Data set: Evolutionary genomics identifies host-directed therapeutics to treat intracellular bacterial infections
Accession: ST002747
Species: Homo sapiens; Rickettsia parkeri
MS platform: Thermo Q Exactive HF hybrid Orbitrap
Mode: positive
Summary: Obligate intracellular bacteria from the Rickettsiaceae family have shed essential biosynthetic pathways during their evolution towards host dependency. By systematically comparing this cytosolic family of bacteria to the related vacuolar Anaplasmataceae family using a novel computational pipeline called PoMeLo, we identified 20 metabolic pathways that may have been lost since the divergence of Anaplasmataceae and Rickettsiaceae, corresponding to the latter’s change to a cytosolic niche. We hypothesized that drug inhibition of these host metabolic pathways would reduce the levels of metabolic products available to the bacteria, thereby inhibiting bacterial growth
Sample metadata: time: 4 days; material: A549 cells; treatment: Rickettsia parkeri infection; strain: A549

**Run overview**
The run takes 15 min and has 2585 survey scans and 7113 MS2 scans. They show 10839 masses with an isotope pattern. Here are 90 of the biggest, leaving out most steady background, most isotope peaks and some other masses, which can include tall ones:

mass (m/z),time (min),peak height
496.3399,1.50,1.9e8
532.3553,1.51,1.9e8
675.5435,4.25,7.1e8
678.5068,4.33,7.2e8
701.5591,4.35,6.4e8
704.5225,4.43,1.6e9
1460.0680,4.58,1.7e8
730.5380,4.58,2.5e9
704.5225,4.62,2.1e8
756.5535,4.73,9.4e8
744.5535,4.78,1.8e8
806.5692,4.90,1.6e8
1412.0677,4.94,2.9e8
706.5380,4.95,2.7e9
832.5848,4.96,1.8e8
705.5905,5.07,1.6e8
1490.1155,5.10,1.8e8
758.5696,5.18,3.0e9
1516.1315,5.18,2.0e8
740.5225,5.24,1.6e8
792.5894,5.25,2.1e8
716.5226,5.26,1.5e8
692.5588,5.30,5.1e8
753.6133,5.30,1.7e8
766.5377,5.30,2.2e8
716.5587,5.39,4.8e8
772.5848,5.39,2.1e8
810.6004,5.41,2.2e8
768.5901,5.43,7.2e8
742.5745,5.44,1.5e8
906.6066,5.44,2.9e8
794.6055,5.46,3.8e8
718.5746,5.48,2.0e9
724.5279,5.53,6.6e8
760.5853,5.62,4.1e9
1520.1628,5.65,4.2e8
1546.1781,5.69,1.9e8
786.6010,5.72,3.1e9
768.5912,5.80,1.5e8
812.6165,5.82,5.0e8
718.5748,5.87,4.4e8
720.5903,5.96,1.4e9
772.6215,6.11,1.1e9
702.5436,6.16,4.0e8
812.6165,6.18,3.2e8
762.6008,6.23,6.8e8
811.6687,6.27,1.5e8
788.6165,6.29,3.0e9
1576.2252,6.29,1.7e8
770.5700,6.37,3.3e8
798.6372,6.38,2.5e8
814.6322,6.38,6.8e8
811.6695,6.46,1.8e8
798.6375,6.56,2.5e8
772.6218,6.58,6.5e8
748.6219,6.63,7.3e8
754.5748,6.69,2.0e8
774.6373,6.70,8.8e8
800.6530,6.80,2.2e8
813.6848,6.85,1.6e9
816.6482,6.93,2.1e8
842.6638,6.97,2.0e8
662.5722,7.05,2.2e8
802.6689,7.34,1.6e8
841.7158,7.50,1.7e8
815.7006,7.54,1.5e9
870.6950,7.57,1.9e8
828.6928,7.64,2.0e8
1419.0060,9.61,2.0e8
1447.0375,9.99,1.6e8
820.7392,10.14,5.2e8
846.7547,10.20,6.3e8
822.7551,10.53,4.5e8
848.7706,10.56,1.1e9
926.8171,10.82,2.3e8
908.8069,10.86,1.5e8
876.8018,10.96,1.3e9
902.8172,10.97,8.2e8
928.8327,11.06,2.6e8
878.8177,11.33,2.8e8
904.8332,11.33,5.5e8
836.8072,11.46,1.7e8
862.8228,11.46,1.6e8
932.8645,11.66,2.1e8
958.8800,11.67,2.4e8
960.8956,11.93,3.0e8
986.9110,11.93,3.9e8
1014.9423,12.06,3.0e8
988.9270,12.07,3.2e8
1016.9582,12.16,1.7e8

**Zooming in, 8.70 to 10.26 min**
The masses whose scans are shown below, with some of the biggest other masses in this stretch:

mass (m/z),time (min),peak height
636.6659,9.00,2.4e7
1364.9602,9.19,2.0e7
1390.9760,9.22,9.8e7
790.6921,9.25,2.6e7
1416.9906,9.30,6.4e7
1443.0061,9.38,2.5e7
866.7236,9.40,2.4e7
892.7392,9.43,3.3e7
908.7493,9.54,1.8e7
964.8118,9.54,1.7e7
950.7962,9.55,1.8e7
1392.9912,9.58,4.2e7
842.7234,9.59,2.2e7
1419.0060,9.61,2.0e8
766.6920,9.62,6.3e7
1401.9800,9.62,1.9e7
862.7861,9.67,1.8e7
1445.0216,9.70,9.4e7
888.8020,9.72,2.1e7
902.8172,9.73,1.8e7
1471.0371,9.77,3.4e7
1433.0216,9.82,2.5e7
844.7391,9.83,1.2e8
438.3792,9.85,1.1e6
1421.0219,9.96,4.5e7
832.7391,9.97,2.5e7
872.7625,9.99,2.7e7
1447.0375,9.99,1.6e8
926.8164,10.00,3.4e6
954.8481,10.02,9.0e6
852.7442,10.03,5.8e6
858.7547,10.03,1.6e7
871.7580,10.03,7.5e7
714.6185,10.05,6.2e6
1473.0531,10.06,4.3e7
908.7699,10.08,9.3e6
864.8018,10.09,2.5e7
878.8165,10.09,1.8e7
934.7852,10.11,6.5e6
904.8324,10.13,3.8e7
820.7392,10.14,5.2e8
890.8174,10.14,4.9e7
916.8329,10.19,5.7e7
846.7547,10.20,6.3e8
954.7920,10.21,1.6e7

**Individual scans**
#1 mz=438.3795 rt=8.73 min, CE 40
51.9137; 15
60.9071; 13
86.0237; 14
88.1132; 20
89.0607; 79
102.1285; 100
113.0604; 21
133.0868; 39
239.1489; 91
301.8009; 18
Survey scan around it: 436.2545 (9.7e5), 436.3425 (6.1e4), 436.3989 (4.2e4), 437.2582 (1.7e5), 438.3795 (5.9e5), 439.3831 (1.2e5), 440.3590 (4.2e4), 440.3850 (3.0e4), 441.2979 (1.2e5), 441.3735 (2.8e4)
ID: Best ion formula, uncertain: C23H52NO6+. Estimated probability 0.75. Class: Organooxygen compounds.
Fragment ions:
113.0604 = C6H9O2+

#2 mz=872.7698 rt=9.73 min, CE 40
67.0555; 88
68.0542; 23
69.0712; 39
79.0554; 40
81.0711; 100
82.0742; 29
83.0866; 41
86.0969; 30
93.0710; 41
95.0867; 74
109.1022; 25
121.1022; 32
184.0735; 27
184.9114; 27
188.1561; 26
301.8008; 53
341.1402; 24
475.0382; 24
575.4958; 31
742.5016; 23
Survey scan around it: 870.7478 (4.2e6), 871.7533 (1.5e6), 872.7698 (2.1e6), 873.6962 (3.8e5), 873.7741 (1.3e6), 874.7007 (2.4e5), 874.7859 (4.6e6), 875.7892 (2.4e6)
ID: Best ion formula, uncertain: C55H102NO6+. Estimated probability 0.76.
Fragment ions:
67.0555 = C5H7+
69.0712 = C5H9+
79.0554 = C6H7+
81.0711 = C6H9+
83.0866 = C6H11+
93.0710 = C7H9+
95.0867 = C7H11+
109.1022 = C8H13+
121.1022 = C9H13+
575.4958 = C36H65NO4+•

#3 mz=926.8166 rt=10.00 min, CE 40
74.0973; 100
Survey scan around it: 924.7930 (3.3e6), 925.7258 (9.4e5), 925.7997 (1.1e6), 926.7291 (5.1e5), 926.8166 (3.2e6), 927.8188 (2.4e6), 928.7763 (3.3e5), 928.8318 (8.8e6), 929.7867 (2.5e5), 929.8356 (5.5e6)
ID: Ion formula C59H108NO6+; adduct and structure open. Estimated probability 0.95. Class: Glycerolipids.

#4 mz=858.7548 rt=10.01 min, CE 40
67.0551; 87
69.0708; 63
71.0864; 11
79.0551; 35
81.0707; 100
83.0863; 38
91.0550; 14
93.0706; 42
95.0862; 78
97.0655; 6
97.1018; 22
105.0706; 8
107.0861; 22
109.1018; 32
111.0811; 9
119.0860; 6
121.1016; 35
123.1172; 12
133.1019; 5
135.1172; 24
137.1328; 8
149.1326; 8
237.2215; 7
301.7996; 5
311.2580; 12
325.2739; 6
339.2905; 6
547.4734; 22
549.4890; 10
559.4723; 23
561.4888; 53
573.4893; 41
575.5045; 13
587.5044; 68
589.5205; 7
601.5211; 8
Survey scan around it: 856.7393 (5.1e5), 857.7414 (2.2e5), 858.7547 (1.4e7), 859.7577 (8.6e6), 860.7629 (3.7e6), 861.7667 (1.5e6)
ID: Lipid: TG 51:4 (C54H96O6, [M+NH4]+).
Fragment ions:
67.0551 = C5H7+
69.0708 = C5H9+
71.0864 = C5H11+
79.0551 = C6H7+
81.0707 = C6H9+
83.0863 = C6H11+
91.0550 = C7H7+
93.0706 = C7H9+
95.0862 = C7H11+
97.0655 = C6H9O+
97.1018 = C7H13+
105.0706 = C8H9+
107.0861 = C8H11+
109.1018 = C8H13+
111.0811 = C7H11O+
119.0860 = C9H11+
121.1016 = C9H13+
123.1172 = C9H15+
133.1019 = C10H13+
135.1172 = C10H15+
137.1328 = C10H17+
149.1326 = C11H17+
339.2905 = C21H39O3+
573.4893 = C37H65O4+
601.5211 = C39H69O4+

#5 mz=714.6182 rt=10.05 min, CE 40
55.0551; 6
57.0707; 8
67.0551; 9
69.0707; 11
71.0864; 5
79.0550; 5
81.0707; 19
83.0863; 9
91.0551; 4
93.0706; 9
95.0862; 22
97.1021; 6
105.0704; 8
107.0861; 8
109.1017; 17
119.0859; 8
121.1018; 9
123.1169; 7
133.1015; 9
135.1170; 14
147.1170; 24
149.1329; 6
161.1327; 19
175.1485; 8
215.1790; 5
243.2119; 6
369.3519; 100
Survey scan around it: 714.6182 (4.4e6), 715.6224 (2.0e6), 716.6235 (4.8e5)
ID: [M+NH4]+ of CE 22:6, C49H76O2 (rule-based lipid annotation). The chain is known only by its carbons and double bonds.
Fragment ions:
55.0551 = C4H7+
57.0707 = C4H9+
67.0551 = C5H7+
69.0707 = C5H9+
71.0864 = C5H11+
79.0550 = C6H7+
81.0707 = C6H9+
83.0863 = C6H11+
91.0551 = C7H7+
93.0706 = C7H9+
95.0862 = C7H11+
97.1021 = C7H13+
105.0704 = C8H9+
107.0861 = C8H11+
109.1017 = C8H13+
119.0859 = C9H11+
121.1018 = C9H13+
123.1169 = C9H15+
133.1015 = C10H13+
135.1170 = C10H15+
147.1170 = C11H15+
149.1329 = C11H17+
161.1327 = C12H17+
175.1485 = C13H19+
243.2119 = C18H27+

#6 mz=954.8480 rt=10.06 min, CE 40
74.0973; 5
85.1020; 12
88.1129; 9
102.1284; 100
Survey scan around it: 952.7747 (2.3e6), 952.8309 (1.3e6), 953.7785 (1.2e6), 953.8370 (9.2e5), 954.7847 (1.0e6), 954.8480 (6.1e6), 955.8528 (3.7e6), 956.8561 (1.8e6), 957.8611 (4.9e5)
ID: Best ion formula, uncertain: C61H112NO6+. Estimated probability 0.77.
Fragment ions:
85.1020 = C6H13+

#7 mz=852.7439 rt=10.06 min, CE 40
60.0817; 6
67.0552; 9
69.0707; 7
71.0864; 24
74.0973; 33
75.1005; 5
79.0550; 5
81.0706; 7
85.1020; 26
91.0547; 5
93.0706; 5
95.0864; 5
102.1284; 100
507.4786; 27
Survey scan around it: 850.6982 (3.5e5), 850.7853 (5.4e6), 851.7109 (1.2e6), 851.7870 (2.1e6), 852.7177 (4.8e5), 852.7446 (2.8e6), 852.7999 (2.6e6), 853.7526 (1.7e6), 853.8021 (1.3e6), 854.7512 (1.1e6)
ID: Ion formula C55H98NO5+; adduct and structure open. Estimated probability 0.98. Class: Glycerolipids.
Fragment ions:
67.0552 = C5H7+
69.0707 = C5H9+
71.0864 = C5H11+
79.0550 = C6H7+
81.0706 = C6H9+
85.1020 = C6H13+
91.0547 = C7H7+
93.0706 = C7H9+
95.0864 = C7H11+
507.4786 = C33H63O3+

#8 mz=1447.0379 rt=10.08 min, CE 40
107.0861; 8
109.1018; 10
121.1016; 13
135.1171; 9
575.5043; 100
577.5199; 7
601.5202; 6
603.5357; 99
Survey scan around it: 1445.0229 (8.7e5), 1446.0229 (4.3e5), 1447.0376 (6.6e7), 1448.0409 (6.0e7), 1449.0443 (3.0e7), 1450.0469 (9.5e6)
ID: Ion formula C79H150NO17P2+; adduct and structure open. Some main peaks are unassigned, so the spectrum may be mixed.

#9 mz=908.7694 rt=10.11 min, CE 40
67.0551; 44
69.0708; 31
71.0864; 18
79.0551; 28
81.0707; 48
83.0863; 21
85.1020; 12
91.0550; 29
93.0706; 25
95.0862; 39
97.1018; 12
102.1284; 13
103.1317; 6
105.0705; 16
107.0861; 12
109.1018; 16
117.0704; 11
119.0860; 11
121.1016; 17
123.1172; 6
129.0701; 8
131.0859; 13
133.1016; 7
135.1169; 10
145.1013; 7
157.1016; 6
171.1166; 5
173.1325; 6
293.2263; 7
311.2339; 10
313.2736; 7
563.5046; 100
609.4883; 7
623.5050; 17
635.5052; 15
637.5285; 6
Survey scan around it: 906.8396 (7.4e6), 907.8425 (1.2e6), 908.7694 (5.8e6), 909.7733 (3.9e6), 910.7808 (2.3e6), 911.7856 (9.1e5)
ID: Ion formula C58H102NO6+; adduct and structure open. Estimated probability 1.00. Class: Glycerolipids.
Fragment ions:
67.0551 = C5H7+
69.0708 = C5H9+
71.0864 = C5H11+
79.0551 = C6H7+
81.0707 = C6H9+
83.0863 = C6H11+
85.1020 = C6H13+
91.0550 = C7H7+
93.0706 = C7H9+
95.0862 = C7H11+
97.1018 = C7H13+
105.0705 = C8H9+
107.0861 = C8H11+
109.1018 = C8H13+
117.0704 = C9H9+
119.0860 = C9H11+
121.1016 = C9H13+
123.1172 = C9H15+
129.0701 = C10H9+
131.0859 = C10H11+
133.1016 = C10H13+
135.1169 = C10H15+
145.1013 = C11H13+
157.1016 = C12H13+
635.5052 = C42H67O4+

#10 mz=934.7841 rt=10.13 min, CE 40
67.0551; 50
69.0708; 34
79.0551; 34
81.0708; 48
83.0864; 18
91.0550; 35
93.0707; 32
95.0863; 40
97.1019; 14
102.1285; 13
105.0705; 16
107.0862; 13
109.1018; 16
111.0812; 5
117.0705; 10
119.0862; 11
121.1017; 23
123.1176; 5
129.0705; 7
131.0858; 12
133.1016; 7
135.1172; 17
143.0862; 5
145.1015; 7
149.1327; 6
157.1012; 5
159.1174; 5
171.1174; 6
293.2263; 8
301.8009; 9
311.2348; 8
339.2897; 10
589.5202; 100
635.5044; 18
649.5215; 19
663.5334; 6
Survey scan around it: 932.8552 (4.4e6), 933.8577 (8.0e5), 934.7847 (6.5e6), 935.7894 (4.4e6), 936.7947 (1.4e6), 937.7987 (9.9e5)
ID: Ion formula C60H104NO6+; adduct and structure open. Estimated probability 0.98. Class: Glycerolipids.
Fragment ions:
67.0551 = C5H7+
69.0708 = C5H9+
79.0551 = C6H7+
81.0708 = C6H9+
83.0864 = C6H11+
91.0550 = C7H7+
93.0707 = C7H9+
95.0863 = C7H11+
97.1019 = C7H13+
105.0705 = C8H9+
107.0862 = C8H11+
109.1018 = C8H13+
111.0812 = C7H11O+
117.0705 = C9H9+
119.0862 = C9H11+
121.1017 = C9H13+
123.1176 = C9H15+
129.0705 = C10H9+
131.0858 = C10H11+
133.1016 = C10H13+
135.1172 = C10H15+
143.0862 = C11H11+
145.1015 = C11H13+
149.1327 = C11H17+
157.1012 = C12H13+
159.1174 = C12H15+
171.1174 = C13H15+
649.5215 = C43H69O4+

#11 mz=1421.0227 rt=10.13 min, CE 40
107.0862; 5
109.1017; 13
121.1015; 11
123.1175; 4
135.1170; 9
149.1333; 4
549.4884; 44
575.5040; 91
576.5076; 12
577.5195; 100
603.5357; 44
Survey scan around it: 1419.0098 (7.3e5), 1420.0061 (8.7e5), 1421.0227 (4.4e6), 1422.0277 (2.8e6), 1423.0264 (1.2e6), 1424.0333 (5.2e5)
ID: Ion formula C77H148NO17P2+; adduct and structure open. Some main peaks are unassigned, so the spectrum may be mixed.

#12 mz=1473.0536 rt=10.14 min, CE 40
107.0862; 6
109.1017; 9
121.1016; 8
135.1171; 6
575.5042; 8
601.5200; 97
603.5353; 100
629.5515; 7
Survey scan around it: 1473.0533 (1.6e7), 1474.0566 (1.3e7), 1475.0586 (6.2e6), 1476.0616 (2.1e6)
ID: Ion formula C81H152NO17P2+; adduct and structure open. Some main peaks are unassigned, so the spectrum may be mixed.

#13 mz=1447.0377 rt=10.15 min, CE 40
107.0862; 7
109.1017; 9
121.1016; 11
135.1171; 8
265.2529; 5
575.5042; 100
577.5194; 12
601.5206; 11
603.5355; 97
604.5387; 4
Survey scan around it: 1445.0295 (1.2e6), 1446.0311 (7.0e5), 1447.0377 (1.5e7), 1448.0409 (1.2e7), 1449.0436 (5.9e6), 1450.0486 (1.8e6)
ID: Ion formula C79H150NO17P2+; adduct and structure open. Some main peaks are unassigned, so the spectrum may be mixed.

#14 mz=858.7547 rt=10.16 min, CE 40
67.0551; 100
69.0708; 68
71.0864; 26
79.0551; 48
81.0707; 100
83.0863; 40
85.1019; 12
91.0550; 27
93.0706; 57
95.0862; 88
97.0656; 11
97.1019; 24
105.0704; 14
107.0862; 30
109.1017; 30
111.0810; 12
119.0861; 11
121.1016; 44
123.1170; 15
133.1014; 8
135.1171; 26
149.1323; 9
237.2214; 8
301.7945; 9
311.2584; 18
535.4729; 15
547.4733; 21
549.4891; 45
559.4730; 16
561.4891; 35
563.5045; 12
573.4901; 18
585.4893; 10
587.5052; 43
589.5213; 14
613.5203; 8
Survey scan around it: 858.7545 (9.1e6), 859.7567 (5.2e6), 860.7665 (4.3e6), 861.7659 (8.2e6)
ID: Lipid: TG 51:4 (C54H96O6, [M+NH4]+). Sum composition; the individual chains are not resolved.
Fragment ions:
67.0551 = C5H7+
69.0708 = C5H9+
71.0864 = C5H11+
79.0551 = C6H7+
81.0707 = C6H9+
83.0863 = C6H11+
85.1019 = C6H13+
91.0550 = C7H7+
93.0706 = C7H9+
95.0862 = C7H11+
97.0656 = C6H9O+
97.1019 = C7H13+
105.0704 = C8H9+
107.0862 = C8H11+
109.1017 = C8H13+
111.0810 = C7H11O+
119.0861 = C9H11+
121.1016 = C9H13+
123.1170 = C9H15+
133.1014 = C10H13+
135.1171 = C10H15+
573.4901 = C37H65O4+
587.5052 = C38H67O4+
589.5213 = C38H69O4+

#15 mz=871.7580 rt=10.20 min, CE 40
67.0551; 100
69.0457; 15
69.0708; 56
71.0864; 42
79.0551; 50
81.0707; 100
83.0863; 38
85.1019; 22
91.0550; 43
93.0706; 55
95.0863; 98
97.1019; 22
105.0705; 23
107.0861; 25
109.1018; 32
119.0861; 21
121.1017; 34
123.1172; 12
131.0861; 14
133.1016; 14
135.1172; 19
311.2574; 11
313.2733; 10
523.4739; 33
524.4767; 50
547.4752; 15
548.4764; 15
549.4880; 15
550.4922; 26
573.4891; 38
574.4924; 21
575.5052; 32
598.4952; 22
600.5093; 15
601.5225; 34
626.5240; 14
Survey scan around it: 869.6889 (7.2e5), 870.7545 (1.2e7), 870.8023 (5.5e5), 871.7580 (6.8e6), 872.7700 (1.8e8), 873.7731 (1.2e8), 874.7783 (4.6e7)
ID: Best ion formula, uncertain: C55H100NO6+.

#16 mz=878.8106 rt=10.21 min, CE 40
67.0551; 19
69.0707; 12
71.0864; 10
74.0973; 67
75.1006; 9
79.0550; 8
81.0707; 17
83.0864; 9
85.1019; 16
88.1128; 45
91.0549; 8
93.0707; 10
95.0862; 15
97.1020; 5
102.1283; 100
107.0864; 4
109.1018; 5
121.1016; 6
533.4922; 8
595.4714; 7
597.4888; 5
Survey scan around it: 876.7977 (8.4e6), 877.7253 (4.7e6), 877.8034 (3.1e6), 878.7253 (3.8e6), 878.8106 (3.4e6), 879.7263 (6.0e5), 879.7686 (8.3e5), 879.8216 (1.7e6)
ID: Best ion formula, uncertain: C55H106NO6+. What was isolated is the M+2 isotope of that ion. Estimated probability 0.57. The spectrum may be mixed.

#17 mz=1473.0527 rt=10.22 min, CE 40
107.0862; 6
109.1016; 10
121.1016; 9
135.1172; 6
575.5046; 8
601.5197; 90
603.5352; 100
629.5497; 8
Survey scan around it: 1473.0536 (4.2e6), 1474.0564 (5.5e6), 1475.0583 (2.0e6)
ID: Ion formula C81H152NO17P2+; adduct and structure open. Some main peaks are unassigned, so the spectrum may be mixed.

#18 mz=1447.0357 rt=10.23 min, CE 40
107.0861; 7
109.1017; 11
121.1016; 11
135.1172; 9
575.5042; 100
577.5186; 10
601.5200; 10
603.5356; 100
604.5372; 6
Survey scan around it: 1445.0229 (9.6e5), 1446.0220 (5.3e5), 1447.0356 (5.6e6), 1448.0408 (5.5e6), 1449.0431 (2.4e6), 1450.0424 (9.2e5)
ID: Ion formula C79H150NO17P2+; adduct and structure open. Some main peaks are unassigned, so the spectrum may be mixed.

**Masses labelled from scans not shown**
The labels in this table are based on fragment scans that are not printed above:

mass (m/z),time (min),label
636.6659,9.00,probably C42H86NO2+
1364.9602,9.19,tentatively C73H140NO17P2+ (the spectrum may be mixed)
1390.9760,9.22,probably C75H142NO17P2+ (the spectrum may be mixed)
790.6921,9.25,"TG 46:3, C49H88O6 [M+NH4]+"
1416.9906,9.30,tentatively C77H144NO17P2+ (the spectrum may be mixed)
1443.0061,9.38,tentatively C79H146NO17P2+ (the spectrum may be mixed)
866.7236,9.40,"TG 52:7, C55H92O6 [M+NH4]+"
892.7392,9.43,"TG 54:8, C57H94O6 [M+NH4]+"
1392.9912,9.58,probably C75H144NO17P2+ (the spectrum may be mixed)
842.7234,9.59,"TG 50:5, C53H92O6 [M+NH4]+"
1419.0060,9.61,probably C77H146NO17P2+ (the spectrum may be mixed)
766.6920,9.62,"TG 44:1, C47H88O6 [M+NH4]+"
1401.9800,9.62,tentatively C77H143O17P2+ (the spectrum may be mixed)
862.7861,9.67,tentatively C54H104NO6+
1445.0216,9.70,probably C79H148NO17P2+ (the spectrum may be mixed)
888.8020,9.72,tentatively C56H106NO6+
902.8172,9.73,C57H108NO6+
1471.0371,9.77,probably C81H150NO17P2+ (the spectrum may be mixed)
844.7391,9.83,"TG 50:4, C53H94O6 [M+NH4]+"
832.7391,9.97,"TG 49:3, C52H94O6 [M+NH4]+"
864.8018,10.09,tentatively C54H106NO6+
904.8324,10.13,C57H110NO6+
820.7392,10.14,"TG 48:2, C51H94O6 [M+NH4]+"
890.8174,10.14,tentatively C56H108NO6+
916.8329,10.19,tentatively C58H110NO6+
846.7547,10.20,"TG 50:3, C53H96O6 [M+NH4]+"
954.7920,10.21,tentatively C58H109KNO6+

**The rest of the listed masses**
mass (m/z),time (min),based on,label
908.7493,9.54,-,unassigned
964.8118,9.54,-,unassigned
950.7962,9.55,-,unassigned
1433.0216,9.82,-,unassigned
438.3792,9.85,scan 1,tentatively C23H52NO6+
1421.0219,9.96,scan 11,probably C77H148NO17P2+ (the spectrum may be mixed)
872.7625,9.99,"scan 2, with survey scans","probably an isotope peak of 870.7547, and not the ion that its scan alone suggests"
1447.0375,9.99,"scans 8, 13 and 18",probably C79H150NO17P2+ (the spectrum may be mixed)
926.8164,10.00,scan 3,C59H108NO6+
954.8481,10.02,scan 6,tentatively C61H112NO6+
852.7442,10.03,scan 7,C55H98NO5+
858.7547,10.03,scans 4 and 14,"TG 51:4, C54H96O6 [M+NH4]+"
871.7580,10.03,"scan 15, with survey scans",probably an isotope peak of 870.7547
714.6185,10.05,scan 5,"CE 22:6, C49H76O2 [M+NH4]+"
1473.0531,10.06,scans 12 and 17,probably C81H152NO17P2+ (the spectrum may be mixed)
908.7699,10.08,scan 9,C58H102NO6+
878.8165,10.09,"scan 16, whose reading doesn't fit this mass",unassigned
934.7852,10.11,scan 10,C60H104NO6+